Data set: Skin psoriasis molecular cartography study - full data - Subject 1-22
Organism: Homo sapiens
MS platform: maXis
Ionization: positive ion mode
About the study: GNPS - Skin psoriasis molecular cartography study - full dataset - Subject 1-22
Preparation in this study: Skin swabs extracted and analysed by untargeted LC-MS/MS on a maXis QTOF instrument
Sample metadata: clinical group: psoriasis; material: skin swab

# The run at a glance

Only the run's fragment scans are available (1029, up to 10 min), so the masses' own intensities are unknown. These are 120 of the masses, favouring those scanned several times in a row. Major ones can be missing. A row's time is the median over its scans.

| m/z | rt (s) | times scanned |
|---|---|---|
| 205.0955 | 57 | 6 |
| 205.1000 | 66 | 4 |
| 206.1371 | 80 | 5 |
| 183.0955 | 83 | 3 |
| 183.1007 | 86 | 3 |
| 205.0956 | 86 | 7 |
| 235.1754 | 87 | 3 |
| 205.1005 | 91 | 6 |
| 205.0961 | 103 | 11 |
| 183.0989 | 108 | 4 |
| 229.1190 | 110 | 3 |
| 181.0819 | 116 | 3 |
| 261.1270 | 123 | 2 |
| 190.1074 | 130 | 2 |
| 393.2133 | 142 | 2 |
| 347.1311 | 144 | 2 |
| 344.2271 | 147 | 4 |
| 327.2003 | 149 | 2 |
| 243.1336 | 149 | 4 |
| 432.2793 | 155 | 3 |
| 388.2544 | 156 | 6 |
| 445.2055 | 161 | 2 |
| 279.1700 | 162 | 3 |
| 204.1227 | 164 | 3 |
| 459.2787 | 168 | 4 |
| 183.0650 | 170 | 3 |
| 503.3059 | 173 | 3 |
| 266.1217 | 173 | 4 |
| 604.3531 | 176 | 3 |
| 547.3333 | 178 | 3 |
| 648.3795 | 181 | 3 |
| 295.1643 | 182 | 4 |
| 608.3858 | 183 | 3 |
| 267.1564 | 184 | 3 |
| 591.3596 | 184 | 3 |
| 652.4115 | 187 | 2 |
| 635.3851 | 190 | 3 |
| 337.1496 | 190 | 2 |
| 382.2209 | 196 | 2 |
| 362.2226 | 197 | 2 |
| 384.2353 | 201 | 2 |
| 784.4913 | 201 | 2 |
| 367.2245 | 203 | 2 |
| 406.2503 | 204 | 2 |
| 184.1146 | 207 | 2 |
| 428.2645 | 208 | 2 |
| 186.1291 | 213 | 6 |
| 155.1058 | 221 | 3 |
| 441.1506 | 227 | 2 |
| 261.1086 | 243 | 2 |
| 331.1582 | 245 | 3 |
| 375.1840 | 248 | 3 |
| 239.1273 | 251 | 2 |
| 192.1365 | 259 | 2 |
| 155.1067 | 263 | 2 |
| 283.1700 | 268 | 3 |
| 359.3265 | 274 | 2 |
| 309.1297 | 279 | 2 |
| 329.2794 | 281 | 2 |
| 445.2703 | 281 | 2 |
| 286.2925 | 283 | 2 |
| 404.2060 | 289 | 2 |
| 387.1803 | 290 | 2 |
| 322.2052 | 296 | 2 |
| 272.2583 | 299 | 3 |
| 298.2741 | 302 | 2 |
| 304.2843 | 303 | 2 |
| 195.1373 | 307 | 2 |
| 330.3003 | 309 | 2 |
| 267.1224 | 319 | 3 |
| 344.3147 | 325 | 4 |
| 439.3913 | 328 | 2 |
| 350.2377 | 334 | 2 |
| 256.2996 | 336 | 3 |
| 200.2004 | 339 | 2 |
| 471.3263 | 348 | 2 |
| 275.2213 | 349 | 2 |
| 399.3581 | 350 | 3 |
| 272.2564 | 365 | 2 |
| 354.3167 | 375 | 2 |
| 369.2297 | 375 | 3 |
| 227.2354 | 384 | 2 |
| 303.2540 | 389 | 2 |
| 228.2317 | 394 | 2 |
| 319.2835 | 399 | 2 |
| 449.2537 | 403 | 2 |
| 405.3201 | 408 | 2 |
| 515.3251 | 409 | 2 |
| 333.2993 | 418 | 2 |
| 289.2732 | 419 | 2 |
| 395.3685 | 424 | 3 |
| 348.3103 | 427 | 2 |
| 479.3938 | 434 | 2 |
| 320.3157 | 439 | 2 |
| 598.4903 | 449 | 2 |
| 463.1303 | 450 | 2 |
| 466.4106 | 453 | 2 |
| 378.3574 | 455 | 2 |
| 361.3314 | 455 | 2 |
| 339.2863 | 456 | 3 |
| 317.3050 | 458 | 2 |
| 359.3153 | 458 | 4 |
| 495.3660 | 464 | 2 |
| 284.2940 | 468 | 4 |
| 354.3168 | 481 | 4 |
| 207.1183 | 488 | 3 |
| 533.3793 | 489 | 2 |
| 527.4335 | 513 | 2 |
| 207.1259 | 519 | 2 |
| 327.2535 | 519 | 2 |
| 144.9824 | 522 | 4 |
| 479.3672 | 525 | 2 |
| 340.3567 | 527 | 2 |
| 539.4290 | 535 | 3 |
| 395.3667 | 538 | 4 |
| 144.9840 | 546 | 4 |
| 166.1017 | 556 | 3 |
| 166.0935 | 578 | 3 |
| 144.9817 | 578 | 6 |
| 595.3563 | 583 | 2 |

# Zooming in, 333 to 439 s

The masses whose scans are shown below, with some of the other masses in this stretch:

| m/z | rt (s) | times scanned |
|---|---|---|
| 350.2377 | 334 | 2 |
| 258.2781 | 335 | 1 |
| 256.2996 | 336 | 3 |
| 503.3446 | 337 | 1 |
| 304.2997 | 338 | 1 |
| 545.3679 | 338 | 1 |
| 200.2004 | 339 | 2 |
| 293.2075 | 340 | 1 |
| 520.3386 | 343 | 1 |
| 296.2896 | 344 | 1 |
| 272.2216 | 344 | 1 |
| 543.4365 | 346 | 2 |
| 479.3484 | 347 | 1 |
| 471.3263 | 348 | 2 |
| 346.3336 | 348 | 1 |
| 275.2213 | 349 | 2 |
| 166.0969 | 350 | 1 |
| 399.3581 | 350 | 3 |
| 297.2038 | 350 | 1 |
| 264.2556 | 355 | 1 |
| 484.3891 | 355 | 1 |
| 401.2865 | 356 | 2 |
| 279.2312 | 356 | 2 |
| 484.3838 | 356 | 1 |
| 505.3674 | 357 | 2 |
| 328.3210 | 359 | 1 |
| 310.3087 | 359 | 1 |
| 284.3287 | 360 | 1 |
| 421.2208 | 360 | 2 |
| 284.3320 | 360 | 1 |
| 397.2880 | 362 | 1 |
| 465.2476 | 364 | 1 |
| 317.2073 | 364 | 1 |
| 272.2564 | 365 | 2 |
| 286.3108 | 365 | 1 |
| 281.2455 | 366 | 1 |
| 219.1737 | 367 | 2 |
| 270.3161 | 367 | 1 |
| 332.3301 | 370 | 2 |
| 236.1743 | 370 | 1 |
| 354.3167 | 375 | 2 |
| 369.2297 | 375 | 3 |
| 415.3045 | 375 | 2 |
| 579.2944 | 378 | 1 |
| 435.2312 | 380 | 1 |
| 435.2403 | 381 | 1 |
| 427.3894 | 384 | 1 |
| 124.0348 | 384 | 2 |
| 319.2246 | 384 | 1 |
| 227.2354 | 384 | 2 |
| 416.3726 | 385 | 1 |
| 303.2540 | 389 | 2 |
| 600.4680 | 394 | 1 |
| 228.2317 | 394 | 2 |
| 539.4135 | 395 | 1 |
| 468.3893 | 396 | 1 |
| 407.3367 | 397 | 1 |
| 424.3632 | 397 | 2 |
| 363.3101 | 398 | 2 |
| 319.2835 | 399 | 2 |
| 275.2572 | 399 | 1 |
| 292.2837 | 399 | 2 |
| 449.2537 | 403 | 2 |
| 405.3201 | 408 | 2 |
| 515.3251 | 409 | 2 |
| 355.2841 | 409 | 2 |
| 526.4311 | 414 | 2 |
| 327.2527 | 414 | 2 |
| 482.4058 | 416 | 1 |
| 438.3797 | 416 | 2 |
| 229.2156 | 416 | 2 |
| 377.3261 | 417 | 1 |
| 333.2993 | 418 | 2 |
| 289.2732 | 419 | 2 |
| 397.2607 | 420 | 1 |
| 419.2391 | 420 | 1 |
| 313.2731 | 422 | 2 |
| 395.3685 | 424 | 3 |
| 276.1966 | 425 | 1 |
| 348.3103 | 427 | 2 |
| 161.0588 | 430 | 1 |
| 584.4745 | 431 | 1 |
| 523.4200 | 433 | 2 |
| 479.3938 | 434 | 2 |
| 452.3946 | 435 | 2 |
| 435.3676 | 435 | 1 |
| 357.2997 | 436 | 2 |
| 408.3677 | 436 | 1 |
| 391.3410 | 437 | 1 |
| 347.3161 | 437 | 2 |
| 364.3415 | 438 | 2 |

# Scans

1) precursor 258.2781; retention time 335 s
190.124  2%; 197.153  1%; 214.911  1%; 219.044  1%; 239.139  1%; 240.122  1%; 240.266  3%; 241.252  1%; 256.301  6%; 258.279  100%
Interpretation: Best ion formula, uncertain: C16H36NO+.

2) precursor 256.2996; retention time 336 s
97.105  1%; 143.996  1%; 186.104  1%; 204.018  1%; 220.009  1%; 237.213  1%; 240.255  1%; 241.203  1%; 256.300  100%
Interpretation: Best ion formula, uncertain: C17H38N+.

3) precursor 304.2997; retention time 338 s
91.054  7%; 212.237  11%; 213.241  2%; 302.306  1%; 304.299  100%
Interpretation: Benzododecinium, CCCCCCCCCCCC[N+](C)(C)Cc1ccccc1 or a close isomer (C21H38N, [M]+). Likely class: Benzene and substituted derivatives.
Peaks: 91.054: C7H7+ | 212.237: C14H30N+ (C7H8 lost) | 304.299: C21H38N+ precursor

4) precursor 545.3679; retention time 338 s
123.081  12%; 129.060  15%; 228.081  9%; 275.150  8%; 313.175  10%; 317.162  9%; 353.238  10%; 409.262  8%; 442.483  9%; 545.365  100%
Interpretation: Best ion formula, uncertain: C27H54NaO9+. This ion alone may not settle the call.

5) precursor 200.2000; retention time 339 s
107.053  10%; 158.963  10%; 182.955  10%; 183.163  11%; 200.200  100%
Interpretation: Best ion formula, uncertain: C12H26NO+. A better scan would help confirm this.

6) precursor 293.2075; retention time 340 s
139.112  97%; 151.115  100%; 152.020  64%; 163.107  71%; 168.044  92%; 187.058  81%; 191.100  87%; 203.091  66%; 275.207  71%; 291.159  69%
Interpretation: By mass alone: 139.112 C9H15O+. Formula: undetermined. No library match.

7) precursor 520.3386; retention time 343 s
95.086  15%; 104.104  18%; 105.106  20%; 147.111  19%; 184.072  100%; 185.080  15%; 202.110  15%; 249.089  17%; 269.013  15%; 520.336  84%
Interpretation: Likely the lipid LPC 18:2 (C26H50NO7P, [M+H]+).
Peaks: 95.086: C7H11+ | 185.080: C9H13O4+ | 249.089: C10H18O5P+ | 520.336: C26H51NO7P+ precursor

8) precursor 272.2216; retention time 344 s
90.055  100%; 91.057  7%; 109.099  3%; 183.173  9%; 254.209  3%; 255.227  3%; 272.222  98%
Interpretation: Tentatively N-Dodecanoyl-N-methylglycine, CCCCCCCCCCCC(=O)N(C)CC(=O)O or a related isomer (C15H29NO3, [M+H]+).
Peaks: 90.055: C3H8NO2+ | 183.173: C12H23O+ (C3H7NO2 lost) | 272.222: C15H30NO3+ precursor

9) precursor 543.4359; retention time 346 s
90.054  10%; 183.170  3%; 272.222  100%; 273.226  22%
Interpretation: Comes out with scan 8, and together they fit one molecule, C15H29NO3, as [M+H]+ there and [2M+H]+ here. That would make the ion C30H59N2O6+.
Peaks: 272.222: C15H30NO3+

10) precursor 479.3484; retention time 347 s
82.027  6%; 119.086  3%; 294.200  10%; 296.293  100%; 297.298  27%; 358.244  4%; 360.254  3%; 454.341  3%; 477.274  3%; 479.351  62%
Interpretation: Tentatively CCCCCCCCCCCCCCCC(=O)NCCC[N+](C)(C)CC(O)CS(=O)(=O)[O-] or a related isomer (C24H50N2O5S, [M+H]+). A better scan would help confirm this.
Peaks: 296.293: C19H38NO+ | 479.351: C24H51N2O5S+ precursor

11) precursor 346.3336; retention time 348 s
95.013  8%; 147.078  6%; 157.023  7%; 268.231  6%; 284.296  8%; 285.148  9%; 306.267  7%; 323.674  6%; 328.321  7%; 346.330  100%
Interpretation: Best ion formula, uncertain: C20H44NO3+. A better scan would help confirm this.

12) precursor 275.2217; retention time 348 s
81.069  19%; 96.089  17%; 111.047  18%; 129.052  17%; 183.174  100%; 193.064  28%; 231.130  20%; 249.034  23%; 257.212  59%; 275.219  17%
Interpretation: Lipid MG 12:0 (C15H30O4, [M+H]+); chains and positions are not fixed.
Peaks: 81.069: C6H9+ | 183.174: C12H23O+ (C3H8O3 lost) | 257.212: C15H29O3+ (H2O lost) | 275.219: C15H31O4+ precursor

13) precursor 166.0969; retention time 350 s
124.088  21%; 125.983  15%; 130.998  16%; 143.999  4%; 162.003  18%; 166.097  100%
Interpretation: Best ion formula, uncertain: C8H12N3O+. A better scan would help confirm this.

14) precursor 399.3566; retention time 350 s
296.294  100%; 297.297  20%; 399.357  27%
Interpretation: Likely pendecamaine, CCCCCCCCCCCCCCCC(=O)NCCC[N+](C)(C)CC(=O)[O-] or a close isomer (C23H46N2O3, [M+H]+). Likely class: Carboxylic acids and derivatives.
Peaks: 296.294: C19H38NO+ | 399.357: C23H47N2O3+ precursor

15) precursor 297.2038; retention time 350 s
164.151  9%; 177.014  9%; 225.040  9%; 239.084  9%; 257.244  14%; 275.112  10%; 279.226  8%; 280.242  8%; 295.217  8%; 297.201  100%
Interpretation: Comes out with scan 12, and together they fit one molecule, C15H30O4, as [M+H]+ there and [M+Na]+ here. So this ion is probably C15H30NaO4+.

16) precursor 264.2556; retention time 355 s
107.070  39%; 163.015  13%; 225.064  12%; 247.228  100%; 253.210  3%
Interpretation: Neutral losses: NH3 to 247.228. By mass alone: 107.070 C4H11O3+. Formula: undetermined. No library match.

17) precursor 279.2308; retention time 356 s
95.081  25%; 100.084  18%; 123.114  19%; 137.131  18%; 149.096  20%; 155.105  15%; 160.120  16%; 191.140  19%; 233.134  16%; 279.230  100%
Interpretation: The ion is C18H31O2+. A better scan would help confirm this. Much of the strong signal is not assigned to this ion.

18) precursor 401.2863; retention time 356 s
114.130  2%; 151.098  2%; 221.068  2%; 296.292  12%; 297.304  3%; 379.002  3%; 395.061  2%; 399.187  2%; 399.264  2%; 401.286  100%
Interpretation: Best ion formula, uncertain: C20H42NaO6+. This ion alone may not settle the call.

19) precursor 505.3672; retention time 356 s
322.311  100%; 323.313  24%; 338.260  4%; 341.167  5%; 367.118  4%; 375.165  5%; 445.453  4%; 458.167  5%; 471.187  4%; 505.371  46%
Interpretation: Best ion formula, uncertain: C26H53N2O5S+.
Candidates, with the chance of each: CCCCCCCCC=CCCCCCCCC(=O)NCCC[N+](C)(C)CC(O)CS(=O)(=O)[O-] as [M+H]+: 24% | CCCCCCCCC=CCCCCCCCC(=O)NCCC[N+](C)(C)CC(O)CS(=O)(=O)O as [M]+: 4% | other: 72%
Peaks: 322.311: C21H40NO+ | 505.371: C26H53N2O5S+ precursor

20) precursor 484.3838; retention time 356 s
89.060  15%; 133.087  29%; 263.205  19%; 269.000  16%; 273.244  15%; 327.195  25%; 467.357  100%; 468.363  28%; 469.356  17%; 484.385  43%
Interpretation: The ion is C24H54NO8+. A better scan would help confirm this.

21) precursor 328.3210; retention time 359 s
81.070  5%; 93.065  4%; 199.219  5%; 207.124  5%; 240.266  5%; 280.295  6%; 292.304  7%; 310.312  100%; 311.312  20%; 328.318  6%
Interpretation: The ion is C20H42NO2+.
Candidates for C20H41NO2 [M+H]+, with the chance of each: N,N-Dimethylsphingosine, CCCCCCCCCCCCCC=CC(O)C(CO)N(C)C: 19% | NAE 18:0, CCCCCCCCCCCCCCCCCC(=O)NCCO: 4% | 2-(methylamino)nonadec-4-ene-1,3-diol, CCCCCCCCCCCCCCC=CC(O)C(CO)NC: 3% | other: 74%
Peaks: 81.070: C6H9+ | 310.312: C20H40NO+ (H2O lost) | 328.318: C20H42NO2+ precursor

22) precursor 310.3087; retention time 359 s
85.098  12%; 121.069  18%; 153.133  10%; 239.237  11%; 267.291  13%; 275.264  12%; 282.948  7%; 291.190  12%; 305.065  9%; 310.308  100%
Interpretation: Best ion formula, uncertain: C20H40NO+. A better scan would help confirm this.

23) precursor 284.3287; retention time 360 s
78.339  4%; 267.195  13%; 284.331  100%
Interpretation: Best ion formula, uncertain: C19H42N+. A better scan would help confirm this.

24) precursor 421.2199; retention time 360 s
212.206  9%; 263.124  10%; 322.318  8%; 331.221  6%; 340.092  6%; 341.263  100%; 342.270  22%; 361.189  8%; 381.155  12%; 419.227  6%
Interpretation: Best ion formula, uncertain: C18H38NaO7S+. A better scan would help confirm this.

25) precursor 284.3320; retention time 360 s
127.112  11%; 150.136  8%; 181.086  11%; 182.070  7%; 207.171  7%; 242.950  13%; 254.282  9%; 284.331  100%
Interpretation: Best ion formula, uncertain: C19H42N+. A better scan would help confirm this.

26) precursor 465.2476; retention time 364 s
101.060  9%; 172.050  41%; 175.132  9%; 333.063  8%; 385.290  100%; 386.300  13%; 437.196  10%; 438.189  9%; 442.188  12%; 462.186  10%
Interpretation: Tentatively CCCCCCCCCCCCOCCOCCOCCOCCOS(=O)(=O)O or a related isomer (C20H42O8S, [M+Na]+). A better scan would help confirm this.
Peaks: 101.060: C5H9O2+ | 175.132: C9H19O3+ | 385.290: C20H42NaO5+ (SO3 lost)

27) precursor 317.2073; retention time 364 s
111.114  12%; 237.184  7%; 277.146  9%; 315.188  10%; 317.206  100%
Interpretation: Best ion formula, uncertain: C18H30NaO3+. This ion alone may not settle the call.

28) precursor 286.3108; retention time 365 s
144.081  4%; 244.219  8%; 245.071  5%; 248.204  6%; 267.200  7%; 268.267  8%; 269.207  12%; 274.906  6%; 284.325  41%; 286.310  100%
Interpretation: Best ion formula, uncertain: C18H40NO+. A better scan would help confirm this.

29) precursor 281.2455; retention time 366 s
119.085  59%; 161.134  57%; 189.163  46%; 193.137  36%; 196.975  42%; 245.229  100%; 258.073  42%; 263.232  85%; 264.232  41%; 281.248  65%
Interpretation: Best ion formula, uncertain: C18H33O2+. A better scan would help confirm this. Much of the strong signal is not assigned to this ion.

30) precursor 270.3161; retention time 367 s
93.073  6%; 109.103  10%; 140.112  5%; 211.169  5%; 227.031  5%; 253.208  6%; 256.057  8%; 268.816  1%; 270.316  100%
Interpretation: Best ion formula, uncertain: C18H40N+.

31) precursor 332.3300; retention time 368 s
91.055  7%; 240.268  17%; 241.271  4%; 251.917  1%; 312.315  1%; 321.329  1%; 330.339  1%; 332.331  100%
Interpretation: Tentatively Benzyl-dimethyl-tetradecylammonium, CCCCCCCCCCCCCC[N+](C)(C)Cc1ccccc1 or a related isomer (C23H42N, [M]+). Likely class: Benzene and substituted derivatives. A better scan would help confirm this.
Peaks: 240.268: C16H34N+ (C7H8 lost) | 332.331: C23H42N+ precursor

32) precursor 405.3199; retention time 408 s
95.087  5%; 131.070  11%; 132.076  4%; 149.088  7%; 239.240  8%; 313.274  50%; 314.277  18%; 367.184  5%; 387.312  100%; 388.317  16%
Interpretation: C22H45O6+; most likely C22H44O6 as [M+H]+. No structure assigned. Likely class: Glycerolipids.
Candidates for C22H44O6 [M+H]+, with the chance of each: [3-(2,3-dihydroxypropoxy)-2-hydroxypropyl] hexadecanoate, CCCCCCCCCCCCCCCC(=O)OCC(O)COCC(O)CO: 45% | other: 55%
Peaks: 131.070: C6H11O3+ | 313.274: C19H37O3+ (C3H8O3 lost) | 387.312: C22H43O5+ (H2O lost)

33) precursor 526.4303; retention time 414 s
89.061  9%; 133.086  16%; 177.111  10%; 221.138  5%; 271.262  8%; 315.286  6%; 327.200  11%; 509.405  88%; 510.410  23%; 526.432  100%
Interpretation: C27H60NO8+; most likely C27H56O8 as [M+NH4]+. No structure assigned. Likely class: Organooxygen compounds.
Candidates for C27H56O8 [M+NH4]+, with the chance of each: CCCCCCCCCCCCCOCCOCCOCCOCCOCCOCCOCCO: 23% | CC(C)CCCCCCCCCCOCCOCCOCCOCCOCCOCCOCCO: 16% | other: 61%
Peaks: 271.262: C17H35O2+ | 327.200: C14H31O8+ | 509.405: C27H57O8+ (NH3 lost) | 526.432: C27H60NO8+ precursor

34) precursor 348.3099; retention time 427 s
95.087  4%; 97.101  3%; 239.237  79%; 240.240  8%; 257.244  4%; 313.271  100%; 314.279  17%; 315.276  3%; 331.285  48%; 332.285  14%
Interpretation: C19H38O4, [M+NH4]+: MG 16:0 or an isomer (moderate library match). Branching and the place of the chain on the backbone are not determined.
Peaks: 97.101: C7H13+ | 239.237: C16H31O+ | 313.271: C19H37O3+ (H2O + NH3 lost) | 331.285: C19H39O4+ (NH3 lost)

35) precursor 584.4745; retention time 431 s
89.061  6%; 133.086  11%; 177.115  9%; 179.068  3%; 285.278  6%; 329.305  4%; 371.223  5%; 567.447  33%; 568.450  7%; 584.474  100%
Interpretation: The ion is C30H66NO9+. Likely class: Organooxygen compounds.
Peaks: 89.061: C4H9O2+ | 133.086: C6H13O3+ | 177.115: C11H15NO+• | 285.278: C18H37O2+ | 567.447: C30H63O9+ (NH3 lost) | 584.474: C30H66NO9+ precursor

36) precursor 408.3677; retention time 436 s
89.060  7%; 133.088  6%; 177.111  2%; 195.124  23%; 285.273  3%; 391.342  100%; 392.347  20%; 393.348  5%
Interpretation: Tentatively 2-[2-[2-(2-tetradecoxyethoxy)ethoxy]ethoxy]ethanol, CCCCCCCCCCCCCCOCCOCCOCCOCCO or a related isomer (C22H46O5, [M+NH4]+).
Peaks: 195.124: C8H19O5+ | 391.342: C22H47O5+ (NH3 lost)

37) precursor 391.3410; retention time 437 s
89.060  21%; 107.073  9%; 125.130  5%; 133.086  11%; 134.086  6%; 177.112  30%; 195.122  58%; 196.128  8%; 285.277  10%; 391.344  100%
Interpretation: Comes out with scan 36, and together they fit one molecule, C22H46O5, as [M+NH4]+ there and [M+H]+ here. The ion is then C22H47O5+.
Candidates for C22H46O5 [M+H]+, with the chance of each: 2-[2-[2-(2-tetradecoxyethoxy)ethoxy]ethoxy]ethanol, CCCCCCCCCCCCCCOCCOCCOCCOCCO: 48% | other: 52%
Peaks: 195.122: C8H19O5+ | 285.277: C18H37O2+ | 391.344: C22H47O5+ precursor

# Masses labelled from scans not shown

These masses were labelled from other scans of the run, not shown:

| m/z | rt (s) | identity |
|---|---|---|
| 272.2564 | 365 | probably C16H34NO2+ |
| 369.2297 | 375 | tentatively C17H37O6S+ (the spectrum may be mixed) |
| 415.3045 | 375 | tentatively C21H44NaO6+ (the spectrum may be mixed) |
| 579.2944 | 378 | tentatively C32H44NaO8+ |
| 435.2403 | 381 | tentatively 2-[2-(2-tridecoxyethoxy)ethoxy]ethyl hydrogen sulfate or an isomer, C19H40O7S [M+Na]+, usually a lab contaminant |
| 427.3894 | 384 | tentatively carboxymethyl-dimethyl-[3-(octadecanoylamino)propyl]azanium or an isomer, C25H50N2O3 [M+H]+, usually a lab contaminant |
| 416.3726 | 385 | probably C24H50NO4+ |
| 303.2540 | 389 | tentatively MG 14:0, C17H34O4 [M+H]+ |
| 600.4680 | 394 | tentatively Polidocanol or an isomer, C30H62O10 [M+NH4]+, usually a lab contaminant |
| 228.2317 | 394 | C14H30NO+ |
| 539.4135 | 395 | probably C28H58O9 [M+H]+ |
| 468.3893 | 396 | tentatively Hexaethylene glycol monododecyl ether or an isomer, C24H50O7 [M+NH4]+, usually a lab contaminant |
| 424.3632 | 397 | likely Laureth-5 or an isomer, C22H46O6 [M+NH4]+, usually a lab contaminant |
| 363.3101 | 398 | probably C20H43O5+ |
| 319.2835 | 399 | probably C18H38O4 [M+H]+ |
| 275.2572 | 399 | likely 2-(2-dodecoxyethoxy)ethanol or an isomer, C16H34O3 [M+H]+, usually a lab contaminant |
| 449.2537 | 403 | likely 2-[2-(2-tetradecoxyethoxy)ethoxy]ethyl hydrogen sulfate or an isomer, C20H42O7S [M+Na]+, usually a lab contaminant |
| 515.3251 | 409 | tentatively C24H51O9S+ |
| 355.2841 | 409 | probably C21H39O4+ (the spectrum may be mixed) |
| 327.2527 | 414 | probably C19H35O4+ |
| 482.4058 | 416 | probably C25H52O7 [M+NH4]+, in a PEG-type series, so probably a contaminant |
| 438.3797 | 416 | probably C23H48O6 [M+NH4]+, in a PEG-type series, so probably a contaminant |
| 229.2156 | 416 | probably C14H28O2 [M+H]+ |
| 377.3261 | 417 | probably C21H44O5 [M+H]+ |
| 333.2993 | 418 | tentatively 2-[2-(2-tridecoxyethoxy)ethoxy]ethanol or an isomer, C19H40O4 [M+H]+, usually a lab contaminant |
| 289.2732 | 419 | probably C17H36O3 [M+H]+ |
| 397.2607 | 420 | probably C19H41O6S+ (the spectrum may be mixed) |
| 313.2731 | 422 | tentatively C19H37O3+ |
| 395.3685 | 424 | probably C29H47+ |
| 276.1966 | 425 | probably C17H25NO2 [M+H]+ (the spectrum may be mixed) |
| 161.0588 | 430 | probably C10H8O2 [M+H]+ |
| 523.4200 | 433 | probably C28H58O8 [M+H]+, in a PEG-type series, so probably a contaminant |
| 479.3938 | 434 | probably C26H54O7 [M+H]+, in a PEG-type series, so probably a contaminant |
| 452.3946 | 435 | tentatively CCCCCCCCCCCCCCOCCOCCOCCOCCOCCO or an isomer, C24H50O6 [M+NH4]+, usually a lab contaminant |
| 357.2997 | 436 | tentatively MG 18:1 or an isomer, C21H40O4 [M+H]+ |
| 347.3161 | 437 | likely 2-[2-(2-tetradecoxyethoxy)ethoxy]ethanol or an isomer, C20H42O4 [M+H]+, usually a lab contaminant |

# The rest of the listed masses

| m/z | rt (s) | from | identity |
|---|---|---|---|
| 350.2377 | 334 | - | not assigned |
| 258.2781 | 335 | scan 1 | tentatively C16H36NO+ |
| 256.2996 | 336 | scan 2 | tentatively C17H38N+ |
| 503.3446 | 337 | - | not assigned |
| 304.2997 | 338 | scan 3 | Benzododecinium or an isomer, C21H38N [M]+, usually a lab contaminant |
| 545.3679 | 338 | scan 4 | tentatively C27H54NaO9+ |
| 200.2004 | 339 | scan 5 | tentatively C12H26NO+ |
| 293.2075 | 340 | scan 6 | not assigned |
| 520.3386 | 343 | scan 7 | likely LPC 18:2, C26H50NO7P [M+H]+ |
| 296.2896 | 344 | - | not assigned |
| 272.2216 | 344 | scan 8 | tentatively N-Dodecanoyl-N-methylglycine or an isomer, C15H29NO3 [M+H]+, usually a lab contaminant |
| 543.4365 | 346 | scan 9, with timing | probably [2M+H]+ of the molecule that gives 272.2216 (tentatively N-Dodecanoyl-N-methylglycine or an isomer), usually a lab contaminant |
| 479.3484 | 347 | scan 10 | tentatively CCCCCCCCCCCCCCCC(=O)NCCC[N+](C)(C)CC(O)CS(=O)(=O)[O-] or an isomer, C24H50N2O5S [M+H]+, usually a lab contaminant |
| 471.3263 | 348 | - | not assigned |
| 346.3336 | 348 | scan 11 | tentatively C20H44NO3+ |
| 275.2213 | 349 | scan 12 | MG 12:0, C15H30O4 [M+H]+ |
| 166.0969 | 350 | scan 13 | tentatively C8H12N3O+ |
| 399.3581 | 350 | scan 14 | likely pendecamaine or an isomer, C23H46N2O3 [M+H]+, usually a lab contaminant |
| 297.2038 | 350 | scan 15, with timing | probably [M+Na]+ of the molecule that gives 275.2213 (MG 12:0) |
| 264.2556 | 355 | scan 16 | not assigned |
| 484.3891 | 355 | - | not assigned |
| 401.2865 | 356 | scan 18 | tentatively C20H42NaO6+ |
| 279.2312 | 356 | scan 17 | probably C18H31O2+ (the spectrum may be mixed) |
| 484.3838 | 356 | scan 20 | probably C24H54NO8+ |
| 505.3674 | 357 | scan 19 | tentatively C26H53N2O5S+ |
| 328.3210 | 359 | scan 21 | C20H42NO2+ |
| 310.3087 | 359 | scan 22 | tentatively C20H40NO+ |
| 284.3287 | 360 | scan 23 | tentatively C19H42N+ |
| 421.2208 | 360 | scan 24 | tentatively C18H38NaO7S+ |
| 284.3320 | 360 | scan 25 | tentatively C19H42N+ |
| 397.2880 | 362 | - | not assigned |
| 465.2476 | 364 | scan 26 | tentatively CCCCCCCCCCCCOCCOCCOCCOCCOS(=O)(=O)O or an isomer, C20H42O8S [M+Na]+, usually a lab contaminant |
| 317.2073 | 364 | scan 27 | tentatively C18H30NaO3+ |
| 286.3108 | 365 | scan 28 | tentatively C18H40NO+ |
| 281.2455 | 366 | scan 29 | tentatively C18H33O2+ (the spectrum may be mixed) |
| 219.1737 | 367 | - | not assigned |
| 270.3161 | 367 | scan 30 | tentatively C18H40N+ |
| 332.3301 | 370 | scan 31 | tentatively Benzyl-dimethyl-tetradecylammonium or an isomer, C23H42N [M]+, usually a lab contaminant |
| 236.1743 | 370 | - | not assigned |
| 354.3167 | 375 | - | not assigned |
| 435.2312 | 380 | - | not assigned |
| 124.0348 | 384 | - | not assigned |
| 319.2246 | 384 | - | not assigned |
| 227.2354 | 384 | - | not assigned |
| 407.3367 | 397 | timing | probably [M+H]+ of the molecule that gives 424.3632 (likely Laureth-5 or an isomer), usually a lab contaminant |
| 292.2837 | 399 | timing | probably [M+NH4]+ of the molecule that gives 275.2572 (likely 2-(2-dodecoxyethoxy)ethanol or an isomer), usually a lab contaminant |
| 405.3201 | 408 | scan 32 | probably C22H44O6 [M+H]+ |
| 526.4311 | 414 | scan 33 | probably C27H56O8 [M+NH4]+, in a PEG-type series, so probably a contaminant |
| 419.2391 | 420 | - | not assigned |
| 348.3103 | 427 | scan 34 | tentatively MG 16:0 or an isomer, C19H38O4 [M+NH4]+ |
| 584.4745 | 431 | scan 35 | C30H66NO9+ |
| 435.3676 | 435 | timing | probably [M+H]+ of the molecule that gives 452.3946 (tentatively CCCCCCCCCCCCCCOCCOCCOCCOCCOCCO or an isomer), usually a lab contaminant |
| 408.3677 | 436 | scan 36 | tentatively 2-[2-[2-(2-tetradecoxyethoxy)ethoxy]ethoxy]ethanol or an isomer, C22H46O5 [M+NH4]+, usually a lab contaminant |
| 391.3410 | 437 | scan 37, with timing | probably [M+H]+ of the molecule that gives 408.3677 (C22H46O5), usually a lab contaminant |
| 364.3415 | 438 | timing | probably [M+NH4]+ of the molecule that gives 347.3161 (likely 2-[2-(2-tetradecoxyethoxy)ethoxy]ethanol or an isomer), usually a lab contaminant |

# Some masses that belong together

- At 344 s, 2 masses probably come from one molecule, tentatively N-Dodecanoyl-N-methylglycine or an isomer (C15H29NO3), usually a lab contaminant: 272.2216 [M+H]+ and 543.4365 [2M+H]+.
- At 349 s, 2 masses probably come from one molecule, MG 12:0 (C15H30O4): 275.2213 [M+H]+ and 297.2038 [M+Na]+.
- At 397 s, 2 masses probably come from one molecule, likely Laureth-5 or an isomer (C22H46O6), usually a lab contaminant: 424.3632 [M+NH4]+ and 407.3367 [M+H]+.
- At 399 s, 2 masses probably come from one molecule, likely 2-(2-dodecoxyethoxy)ethanol or an isomer (C16H34O3), usually a lab contaminant: 275.2572 [M+H]+ and 292.2837 [M+NH4]+.
- At 435 s, 2 masses probably come from one molecule, tentatively CCCCCCCCCCCCCCOCCOCCOCCOCCOCCO or an isomer (C24H50O6), usually a lab contaminant: 452.3946 [M+NH4]+ and 435.3676 [M+H]+.
- At 436 s, 2 masses probably come from one molecule, tentatively 2-[2-[2-(2-tetradecoxyethoxy)ethoxy]ethoxy]ethanol or an isomer (C22H46O5), usually a lab contaminant: 408.3677 [M+NH4]+ and 391.3410 [M+H]+.
- At 437 s, 2 masses probably come from one molecule, likely 2-[2-(2-tetradecoxyethoxy)ethoxy]ethanol or an isomer (C20H42O4), usually a lab contaminant: 347.3161 [M+H]+ and 364.3415 [M+NH4]+.